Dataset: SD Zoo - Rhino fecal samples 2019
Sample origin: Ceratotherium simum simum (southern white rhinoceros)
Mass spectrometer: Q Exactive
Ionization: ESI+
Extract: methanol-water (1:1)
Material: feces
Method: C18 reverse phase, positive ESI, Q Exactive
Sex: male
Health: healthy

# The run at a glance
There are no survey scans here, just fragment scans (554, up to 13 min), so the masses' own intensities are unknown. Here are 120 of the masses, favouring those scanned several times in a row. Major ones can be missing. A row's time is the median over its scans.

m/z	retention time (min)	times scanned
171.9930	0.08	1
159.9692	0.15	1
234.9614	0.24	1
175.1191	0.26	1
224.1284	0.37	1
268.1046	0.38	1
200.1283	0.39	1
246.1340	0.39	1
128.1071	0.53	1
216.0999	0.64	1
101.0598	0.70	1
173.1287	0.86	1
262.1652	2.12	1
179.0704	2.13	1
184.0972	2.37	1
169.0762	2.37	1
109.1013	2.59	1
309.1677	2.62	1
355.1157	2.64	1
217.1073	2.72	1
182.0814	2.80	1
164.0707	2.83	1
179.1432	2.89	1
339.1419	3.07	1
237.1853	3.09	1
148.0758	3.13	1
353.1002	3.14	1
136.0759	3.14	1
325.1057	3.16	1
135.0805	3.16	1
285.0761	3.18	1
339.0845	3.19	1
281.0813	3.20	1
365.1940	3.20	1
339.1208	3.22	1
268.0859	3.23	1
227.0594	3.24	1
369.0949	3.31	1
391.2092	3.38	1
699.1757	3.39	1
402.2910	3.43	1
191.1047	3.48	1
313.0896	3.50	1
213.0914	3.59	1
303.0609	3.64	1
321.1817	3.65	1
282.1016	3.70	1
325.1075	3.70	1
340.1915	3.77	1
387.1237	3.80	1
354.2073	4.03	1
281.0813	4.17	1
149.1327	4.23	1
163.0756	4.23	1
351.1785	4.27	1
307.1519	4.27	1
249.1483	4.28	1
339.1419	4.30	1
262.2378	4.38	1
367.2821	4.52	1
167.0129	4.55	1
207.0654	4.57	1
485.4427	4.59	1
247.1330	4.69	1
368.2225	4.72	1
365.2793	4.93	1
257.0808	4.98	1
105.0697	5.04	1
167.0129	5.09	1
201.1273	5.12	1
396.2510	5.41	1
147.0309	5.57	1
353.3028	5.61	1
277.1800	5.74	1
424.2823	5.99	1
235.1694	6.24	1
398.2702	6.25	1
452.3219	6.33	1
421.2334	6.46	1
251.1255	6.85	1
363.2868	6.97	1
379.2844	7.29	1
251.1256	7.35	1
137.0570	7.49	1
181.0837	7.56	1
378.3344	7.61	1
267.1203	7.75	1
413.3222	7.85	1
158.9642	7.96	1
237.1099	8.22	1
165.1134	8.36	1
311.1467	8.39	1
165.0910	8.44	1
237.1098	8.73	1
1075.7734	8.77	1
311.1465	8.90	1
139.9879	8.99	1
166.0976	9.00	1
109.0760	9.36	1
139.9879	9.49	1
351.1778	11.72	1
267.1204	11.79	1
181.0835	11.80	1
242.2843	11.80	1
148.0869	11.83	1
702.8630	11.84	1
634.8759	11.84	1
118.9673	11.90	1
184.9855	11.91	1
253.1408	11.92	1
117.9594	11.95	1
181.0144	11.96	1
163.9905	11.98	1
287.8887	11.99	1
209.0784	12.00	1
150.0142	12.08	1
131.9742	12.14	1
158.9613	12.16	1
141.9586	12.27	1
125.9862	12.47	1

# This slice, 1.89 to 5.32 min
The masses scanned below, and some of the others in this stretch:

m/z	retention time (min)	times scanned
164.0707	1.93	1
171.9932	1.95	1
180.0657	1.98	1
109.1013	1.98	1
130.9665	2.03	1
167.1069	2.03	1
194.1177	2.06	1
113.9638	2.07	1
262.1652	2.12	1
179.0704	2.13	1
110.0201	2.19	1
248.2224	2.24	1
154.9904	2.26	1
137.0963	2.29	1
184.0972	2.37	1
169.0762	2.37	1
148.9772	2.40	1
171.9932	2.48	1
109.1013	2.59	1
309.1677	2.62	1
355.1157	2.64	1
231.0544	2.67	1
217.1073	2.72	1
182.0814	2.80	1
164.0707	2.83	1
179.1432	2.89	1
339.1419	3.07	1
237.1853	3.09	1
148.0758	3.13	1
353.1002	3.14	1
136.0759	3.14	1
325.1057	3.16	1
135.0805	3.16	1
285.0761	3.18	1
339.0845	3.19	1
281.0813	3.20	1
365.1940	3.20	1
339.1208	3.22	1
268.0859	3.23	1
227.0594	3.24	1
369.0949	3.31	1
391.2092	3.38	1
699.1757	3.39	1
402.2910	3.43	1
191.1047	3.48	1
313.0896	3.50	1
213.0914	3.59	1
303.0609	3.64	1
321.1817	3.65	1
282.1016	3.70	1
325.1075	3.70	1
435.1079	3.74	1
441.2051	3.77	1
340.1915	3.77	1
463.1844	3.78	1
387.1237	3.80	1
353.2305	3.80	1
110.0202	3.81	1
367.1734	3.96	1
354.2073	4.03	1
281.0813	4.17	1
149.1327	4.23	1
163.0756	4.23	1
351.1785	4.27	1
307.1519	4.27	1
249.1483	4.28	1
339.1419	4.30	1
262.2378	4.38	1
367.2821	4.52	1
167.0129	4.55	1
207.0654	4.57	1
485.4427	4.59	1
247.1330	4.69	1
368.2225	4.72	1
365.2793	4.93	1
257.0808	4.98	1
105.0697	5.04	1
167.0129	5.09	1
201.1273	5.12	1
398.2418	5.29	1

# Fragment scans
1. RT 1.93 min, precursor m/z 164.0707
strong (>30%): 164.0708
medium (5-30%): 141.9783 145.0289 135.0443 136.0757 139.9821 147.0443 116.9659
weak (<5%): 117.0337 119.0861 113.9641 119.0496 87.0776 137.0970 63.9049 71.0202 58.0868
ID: Ion formula probably C9H10NO2+. A better scan would help confirm this.

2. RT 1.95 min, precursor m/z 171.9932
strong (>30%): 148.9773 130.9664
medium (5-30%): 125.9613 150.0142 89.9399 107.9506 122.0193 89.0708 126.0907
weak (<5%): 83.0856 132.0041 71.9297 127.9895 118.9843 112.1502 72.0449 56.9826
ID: Likely inorganic or metal-containing ion. Estimated probability 0.80.

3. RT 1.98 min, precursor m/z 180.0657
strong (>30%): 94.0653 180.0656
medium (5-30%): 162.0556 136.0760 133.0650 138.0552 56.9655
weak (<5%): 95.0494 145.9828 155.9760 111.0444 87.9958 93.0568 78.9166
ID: Likely 4-Acetamidobenzoic acid, CC(=O)Nc1ccc(C(=O)O)cc1 (C9H9NO3, [M+H]+). Estimated probability 0.89.
Fragment ions: 94.0653 C6H8N+ | 95.0494 C6H7O+ | 111.0444 C6H7O2+ | 136.0760 C8H10NO+ | 138.0552 C7H8NO2+ | 162.0556 C9H8NO2+ | 180.0656 C9H10NO3+ (precursor)
Chance of each structure for C9H9NO3 [M+H]+: 4-Acetamidobenzoic acid, CC(=O)Nc1ccc(C(=O)O)cc1 (0.89) | not listed (0.11)

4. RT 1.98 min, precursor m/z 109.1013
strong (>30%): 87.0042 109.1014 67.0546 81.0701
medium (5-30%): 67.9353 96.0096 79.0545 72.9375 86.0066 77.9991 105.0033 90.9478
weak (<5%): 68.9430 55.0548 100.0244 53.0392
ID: Ion formula C8H13+; adduct and structure open. A better scan would help confirm this.

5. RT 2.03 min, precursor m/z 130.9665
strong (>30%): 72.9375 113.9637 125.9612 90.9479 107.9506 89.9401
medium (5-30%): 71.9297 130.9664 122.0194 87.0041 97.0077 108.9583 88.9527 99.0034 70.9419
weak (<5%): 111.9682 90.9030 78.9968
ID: Likely iron adduct ion: FeC2H5NO2+. Estimated probability 0.97.

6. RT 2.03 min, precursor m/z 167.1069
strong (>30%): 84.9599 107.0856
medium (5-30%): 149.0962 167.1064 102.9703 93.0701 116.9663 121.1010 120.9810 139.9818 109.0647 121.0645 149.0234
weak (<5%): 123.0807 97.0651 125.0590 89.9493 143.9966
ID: Ion formula C10H15O2+; adduct and structure open. A better scan would help confirm this. Some main peaks are unassigned, so the spectrum may be mixed.

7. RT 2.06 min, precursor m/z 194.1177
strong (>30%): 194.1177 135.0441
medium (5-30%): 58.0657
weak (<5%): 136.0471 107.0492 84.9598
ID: [M]+ of C11H16NO2; best candidate, uncertain: (4-carboxyphenyl)methyl-trimethylazanium, C[N+](C)(C)Cc1ccc(C(=O)O)cc1. Estimated probability 0.58.
Fragment ions: 58.0657 C3H8N+ | 107.0492 C7H7O+ | 135.0441 C8H7O2+ | 194.1177 C11H16NO2+ (precursor)
Chance of each structure for C11H16NO2 [M]+: (4-carboxyphenyl)methyl-trimethylazanium, C[N+](C)(C)Cc1ccc(C(=O)O)cc1 (0.58) | (3-carboxyphenyl)methyl-trimethylazanium, C[N+](C)(C)Cc1cccc(C(=O)O)c1 (0.06) | not listed (0.36)

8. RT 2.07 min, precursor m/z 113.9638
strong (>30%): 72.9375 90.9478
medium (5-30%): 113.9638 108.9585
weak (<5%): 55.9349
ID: Likely iron adduct ion: FeC2H4NO+. Estimated probability 0.97.

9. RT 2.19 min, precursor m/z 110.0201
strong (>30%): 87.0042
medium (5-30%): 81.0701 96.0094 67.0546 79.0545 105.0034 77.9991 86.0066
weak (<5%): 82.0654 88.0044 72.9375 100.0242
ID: Likely inorganic or metal-containing ion. A better scan would help confirm this. Estimated probability 0.90.

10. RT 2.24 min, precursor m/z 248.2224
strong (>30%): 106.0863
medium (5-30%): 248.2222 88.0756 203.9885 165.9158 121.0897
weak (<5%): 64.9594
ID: Ion formula probably C13H30NO3+. Estimated probability 0.68.
Fragment ions: 88.0756 C4H10NO+ | 106.0863 C4H12NO2+ | 248.2222 C13H30NO3+ (precursor)
Chance of each structure for C13H29NO3 [M+H]+: CCC(C)(C)N(C)CC(O)COC(C)COC (0.07) | CCCC(CO)N(CCO)CCOC(C)(C)C (0.03) | not listed (0.90)

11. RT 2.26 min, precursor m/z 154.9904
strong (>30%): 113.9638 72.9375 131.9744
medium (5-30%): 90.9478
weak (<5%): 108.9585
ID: Likely inorganic or metal-containing ion. Estimated probability 0.80.

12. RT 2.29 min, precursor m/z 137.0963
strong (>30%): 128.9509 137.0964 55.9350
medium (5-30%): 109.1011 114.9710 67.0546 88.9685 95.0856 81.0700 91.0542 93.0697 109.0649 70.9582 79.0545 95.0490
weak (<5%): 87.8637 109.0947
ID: Ion formula probably C9H13O+. Some main peaks are unassigned, so the spectrum may be mixed.

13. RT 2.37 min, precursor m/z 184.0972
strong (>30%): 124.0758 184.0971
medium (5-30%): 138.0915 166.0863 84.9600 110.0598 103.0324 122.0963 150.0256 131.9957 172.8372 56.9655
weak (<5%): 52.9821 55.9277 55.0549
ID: Ion C9H14NO3+, likely [M+H]+ of C9H13NO3; structure open. Estimated probability 0.89.
Fragment ions: 55.0549 C4H7+ | 110.0598 C6H8NO+ | 122.0963 C8H12N+ | 124.0758 C7H10NO+ | 138.0915 C8H12NO+ | 166.0863 C9H12NO2+ | 184.0971 C9H14NO3+ (precursor)
Chance of each structure for C9H13NO3 [M+H]+: CC1(C)OC(=O)C2C(=O)NCCC21 (0.07) | O=C(O)CC12CCCN1C(=O)CC2 (in silico) (0.04) | not listed (0.89)

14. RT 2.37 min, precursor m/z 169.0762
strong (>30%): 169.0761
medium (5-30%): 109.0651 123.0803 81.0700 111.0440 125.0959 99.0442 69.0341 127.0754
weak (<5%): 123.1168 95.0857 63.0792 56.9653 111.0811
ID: Low-mass fragments fit 95.0857 C7H11+, 81.0700 C6H9+. No confident formula. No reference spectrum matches.

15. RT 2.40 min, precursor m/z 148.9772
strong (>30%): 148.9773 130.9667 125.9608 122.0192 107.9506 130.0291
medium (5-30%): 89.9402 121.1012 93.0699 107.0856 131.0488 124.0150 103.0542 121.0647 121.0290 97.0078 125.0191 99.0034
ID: Likely inorganic or metal-containing ion. Estimated probability 0.80.

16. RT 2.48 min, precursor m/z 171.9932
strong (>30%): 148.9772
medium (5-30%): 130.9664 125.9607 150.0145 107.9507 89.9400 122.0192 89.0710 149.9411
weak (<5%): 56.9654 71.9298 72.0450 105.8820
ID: Likely inorganic or metal-containing ion. Estimated probability 0.80.

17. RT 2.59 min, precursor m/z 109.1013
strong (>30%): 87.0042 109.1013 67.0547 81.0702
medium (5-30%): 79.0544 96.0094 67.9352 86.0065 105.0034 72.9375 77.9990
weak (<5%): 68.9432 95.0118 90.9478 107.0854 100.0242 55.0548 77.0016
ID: Ion formula C8H13+; adduct and structure open.

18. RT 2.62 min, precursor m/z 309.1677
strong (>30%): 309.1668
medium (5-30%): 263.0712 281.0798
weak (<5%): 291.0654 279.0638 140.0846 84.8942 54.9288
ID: Ion formula C15H26NaO5+; adduct and structure open. This ion alone may not settle the call.

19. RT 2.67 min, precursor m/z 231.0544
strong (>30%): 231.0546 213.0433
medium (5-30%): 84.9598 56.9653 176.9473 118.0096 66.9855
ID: Likely metal adduct ion. A better scan would help confirm this. Estimated probability 0.93.

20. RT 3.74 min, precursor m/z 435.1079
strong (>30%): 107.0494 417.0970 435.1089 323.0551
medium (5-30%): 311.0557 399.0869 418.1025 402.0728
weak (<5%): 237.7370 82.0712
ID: Ion C24H19O8+, likely [M+H]+ of C24H18O8; structure open. Estimated probability 0.78.
Fragment ions: 107.0494 C7H7O+ | 311.0557 C17H11O6+ | 323.0551 C18H11O6+ | 399.0869 C24H15O6+ | 417.0970 C24H17O7+ | 435.1089 C24H19O8+ (precursor)

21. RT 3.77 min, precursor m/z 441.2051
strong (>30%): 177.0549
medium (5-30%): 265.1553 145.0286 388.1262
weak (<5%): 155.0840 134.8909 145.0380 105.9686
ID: Formula candidates: C23H30N4O3P+ 0.20. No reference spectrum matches.

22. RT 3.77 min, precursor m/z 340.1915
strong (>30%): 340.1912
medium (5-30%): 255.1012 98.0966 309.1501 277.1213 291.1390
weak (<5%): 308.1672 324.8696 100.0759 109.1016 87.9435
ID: Losses from the precursor: CH5N to 309.1501. Formula candidates: C21H26NO3+ 0.67. Assuming C21H26NO3+: fragment formulas: 309.1501 C20H21O3+, 291.1390 C20H19O2+, 255.1012 C16H15O3+, 109.1016 C8H13+, 100.0759 C5H10NO+, 98.0966 C6H12N+. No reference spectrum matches.

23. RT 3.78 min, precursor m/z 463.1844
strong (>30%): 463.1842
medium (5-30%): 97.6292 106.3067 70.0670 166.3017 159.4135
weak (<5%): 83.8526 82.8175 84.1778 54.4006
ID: Ion formula C24H28N2NaO6+; adduct and structure open. This ion alone may not settle the call.

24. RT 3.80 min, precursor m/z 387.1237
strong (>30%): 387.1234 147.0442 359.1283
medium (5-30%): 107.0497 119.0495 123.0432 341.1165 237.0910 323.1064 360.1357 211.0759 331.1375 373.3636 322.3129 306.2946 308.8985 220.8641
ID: Ion formula probably C24H19O5+. Estimated probability 0.78.
Fragment ions: 107.0497 C7H7O+ | 119.0495 C8H7O+ | 123.0432 C7H7O2+ | 147.0442 C9H7O2+ | 211.0759 C14H11O2+ | 237.0910 C16H13O2+ | 323.1064 C23H15O2+ | 341.1165 C23H17O3+ | 359.1283 C23H19O4+ | 387.1234 C24H19O5+ (precursor)

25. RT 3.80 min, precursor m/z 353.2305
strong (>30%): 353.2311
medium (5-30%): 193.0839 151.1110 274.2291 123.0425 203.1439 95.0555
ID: Ion formula probably C18H34NaO5+. A better scan would help confirm this. Estimated probability 0.77.
Fragment ions: 123.0425 C5H8NaO2+ | 151.1110 C10H15O+ | 193.0839 C9H14NaO3+ | 353.2311 C18H34NaO5+ (precursor)

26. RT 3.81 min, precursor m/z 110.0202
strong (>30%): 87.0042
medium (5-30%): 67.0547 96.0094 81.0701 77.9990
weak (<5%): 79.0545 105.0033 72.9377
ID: Likely inorganic or metal-containing ion. A better scan would help confirm this. Estimated probability 0.90.

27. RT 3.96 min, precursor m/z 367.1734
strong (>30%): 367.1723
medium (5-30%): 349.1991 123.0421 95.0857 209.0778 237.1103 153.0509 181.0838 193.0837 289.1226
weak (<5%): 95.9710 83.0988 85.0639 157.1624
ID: Ion formula probably C17H28NaO7+. A better scan would help confirm this. Estimated probability 0.63.
Fragment ions: 95.0857 C7H11+ | 123.0421 C5H8NaO2+ | 181.0838 C8H14NaO3+ | 193.0837 C9H14NaO3+ | 209.0778 C9H14NaO4+ | 237.1103 C11H18NaO4+ | 367.1723 C17H28NaO7+ (precursor)

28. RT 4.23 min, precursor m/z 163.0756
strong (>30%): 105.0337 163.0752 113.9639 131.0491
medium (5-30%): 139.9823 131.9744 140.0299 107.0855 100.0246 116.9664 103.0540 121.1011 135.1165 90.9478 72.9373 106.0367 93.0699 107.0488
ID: Ion formula C10H11O2+; adduct and structure open. Estimated probability 0.93.
Fragment ions: 93.0699 C7H9+ | 103.0540 C8H7+ | 105.0337 C7H5O+ | 107.0488 C7H7O+ | 107.0855 C8H11+ | 131.0491 C9H7O+ | 163.0752 C10H11O2+ (precursor)

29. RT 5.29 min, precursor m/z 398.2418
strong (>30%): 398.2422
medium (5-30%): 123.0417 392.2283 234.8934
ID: Ion formula probably C21H33N3NaO3+. This ion alone may not settle the call.

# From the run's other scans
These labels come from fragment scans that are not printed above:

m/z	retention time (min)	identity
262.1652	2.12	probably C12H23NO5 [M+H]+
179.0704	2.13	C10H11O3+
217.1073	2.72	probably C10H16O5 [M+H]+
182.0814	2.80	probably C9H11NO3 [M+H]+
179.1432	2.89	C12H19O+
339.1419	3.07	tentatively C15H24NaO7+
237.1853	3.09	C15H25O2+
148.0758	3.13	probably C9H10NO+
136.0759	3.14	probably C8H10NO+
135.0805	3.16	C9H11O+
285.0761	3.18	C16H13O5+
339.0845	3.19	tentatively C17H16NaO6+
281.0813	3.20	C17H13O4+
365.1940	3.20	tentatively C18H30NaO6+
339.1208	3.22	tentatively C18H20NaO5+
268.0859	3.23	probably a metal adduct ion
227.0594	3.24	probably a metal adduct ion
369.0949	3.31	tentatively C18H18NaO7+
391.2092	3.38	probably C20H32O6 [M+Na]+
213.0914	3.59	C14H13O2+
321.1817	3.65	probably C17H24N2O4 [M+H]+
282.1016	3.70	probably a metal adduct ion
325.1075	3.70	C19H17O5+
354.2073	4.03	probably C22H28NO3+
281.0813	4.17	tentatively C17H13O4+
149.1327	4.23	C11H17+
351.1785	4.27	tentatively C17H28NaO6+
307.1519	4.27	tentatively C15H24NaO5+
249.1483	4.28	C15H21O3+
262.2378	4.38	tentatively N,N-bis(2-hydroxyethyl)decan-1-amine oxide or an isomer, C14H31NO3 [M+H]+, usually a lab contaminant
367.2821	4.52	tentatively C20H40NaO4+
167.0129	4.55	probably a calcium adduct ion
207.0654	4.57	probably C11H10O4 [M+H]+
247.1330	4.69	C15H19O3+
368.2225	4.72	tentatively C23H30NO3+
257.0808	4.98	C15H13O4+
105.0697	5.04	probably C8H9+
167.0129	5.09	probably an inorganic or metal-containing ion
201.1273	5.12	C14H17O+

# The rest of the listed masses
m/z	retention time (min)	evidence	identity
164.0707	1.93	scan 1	tentatively C9H10NO2+
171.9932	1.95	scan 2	probably an inorganic or metal-containing ion
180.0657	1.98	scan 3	likely 4-Acetamidobenzoic acid, C9H9NO3 [M+H]+
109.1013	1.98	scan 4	probably C8H13+
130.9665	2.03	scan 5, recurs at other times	probably an iron adduct ion (perhaps background, or a peak's tail)
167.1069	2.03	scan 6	probably C10H15O2+ (the spectrum may be mixed)
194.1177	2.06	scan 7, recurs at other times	tentatively (4-carboxyphenyl)methyl-trimethylazanium, C11H16NO2 [M]+, usually a lab contaminant (perhaps background, or a peak's tail)
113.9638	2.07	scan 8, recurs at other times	probably an iron adduct ion (perhaps background, or a peak's tail)
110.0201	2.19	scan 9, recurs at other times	probably an inorganic or metal-containing ion (perhaps background, or a peak's tail)
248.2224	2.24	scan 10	tentatively C13H30NO3+
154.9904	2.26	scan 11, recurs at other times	probably an inorganic or metal-containing ion (perhaps background, or a peak's tail)
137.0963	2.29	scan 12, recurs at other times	tentatively C9H13O+ (the spectrum may be mixed) (perhaps background, or a peak's tail)
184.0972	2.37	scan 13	probably C9H13NO3 [M+H]+
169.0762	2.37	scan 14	unlabelled
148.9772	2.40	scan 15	probably an inorganic or metal-containing ion
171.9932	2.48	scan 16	probably an inorganic or metal-containing ion
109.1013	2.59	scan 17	probably C8H13+
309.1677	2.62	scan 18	probably C15H26NaO5+
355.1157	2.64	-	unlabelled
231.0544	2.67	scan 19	probably a metal adduct ion
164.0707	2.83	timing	probably [M+H-H2O]+ of the molecule that gives 182.0814 (C9H11NO3)
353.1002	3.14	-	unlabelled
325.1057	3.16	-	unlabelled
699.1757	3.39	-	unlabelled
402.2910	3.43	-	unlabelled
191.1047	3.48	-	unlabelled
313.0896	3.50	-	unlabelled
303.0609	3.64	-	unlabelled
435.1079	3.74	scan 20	probably C24H18O8 [M+H]+
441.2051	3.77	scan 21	unlabelled
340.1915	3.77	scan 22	unlabelled
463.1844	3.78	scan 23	probably C24H28N2NaO6+
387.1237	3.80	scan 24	tentatively C24H19O5+
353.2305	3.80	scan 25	tentatively C18H34NaO5+
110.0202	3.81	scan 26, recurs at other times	probably an inorganic or metal-containing ion (perhaps background, or a peak's tail)
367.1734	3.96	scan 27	tentatively C17H28NaO7+
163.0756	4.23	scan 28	C10H11O2+
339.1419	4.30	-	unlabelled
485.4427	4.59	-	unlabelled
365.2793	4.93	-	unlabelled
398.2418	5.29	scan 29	tentatively C21H33N3NaO3+

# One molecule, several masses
- At 2.80 min, 2 masses probably come from one molecule, C9H11NO3: 182.0814 [M+H]+ and 164.0707 [M+H-H2O]+.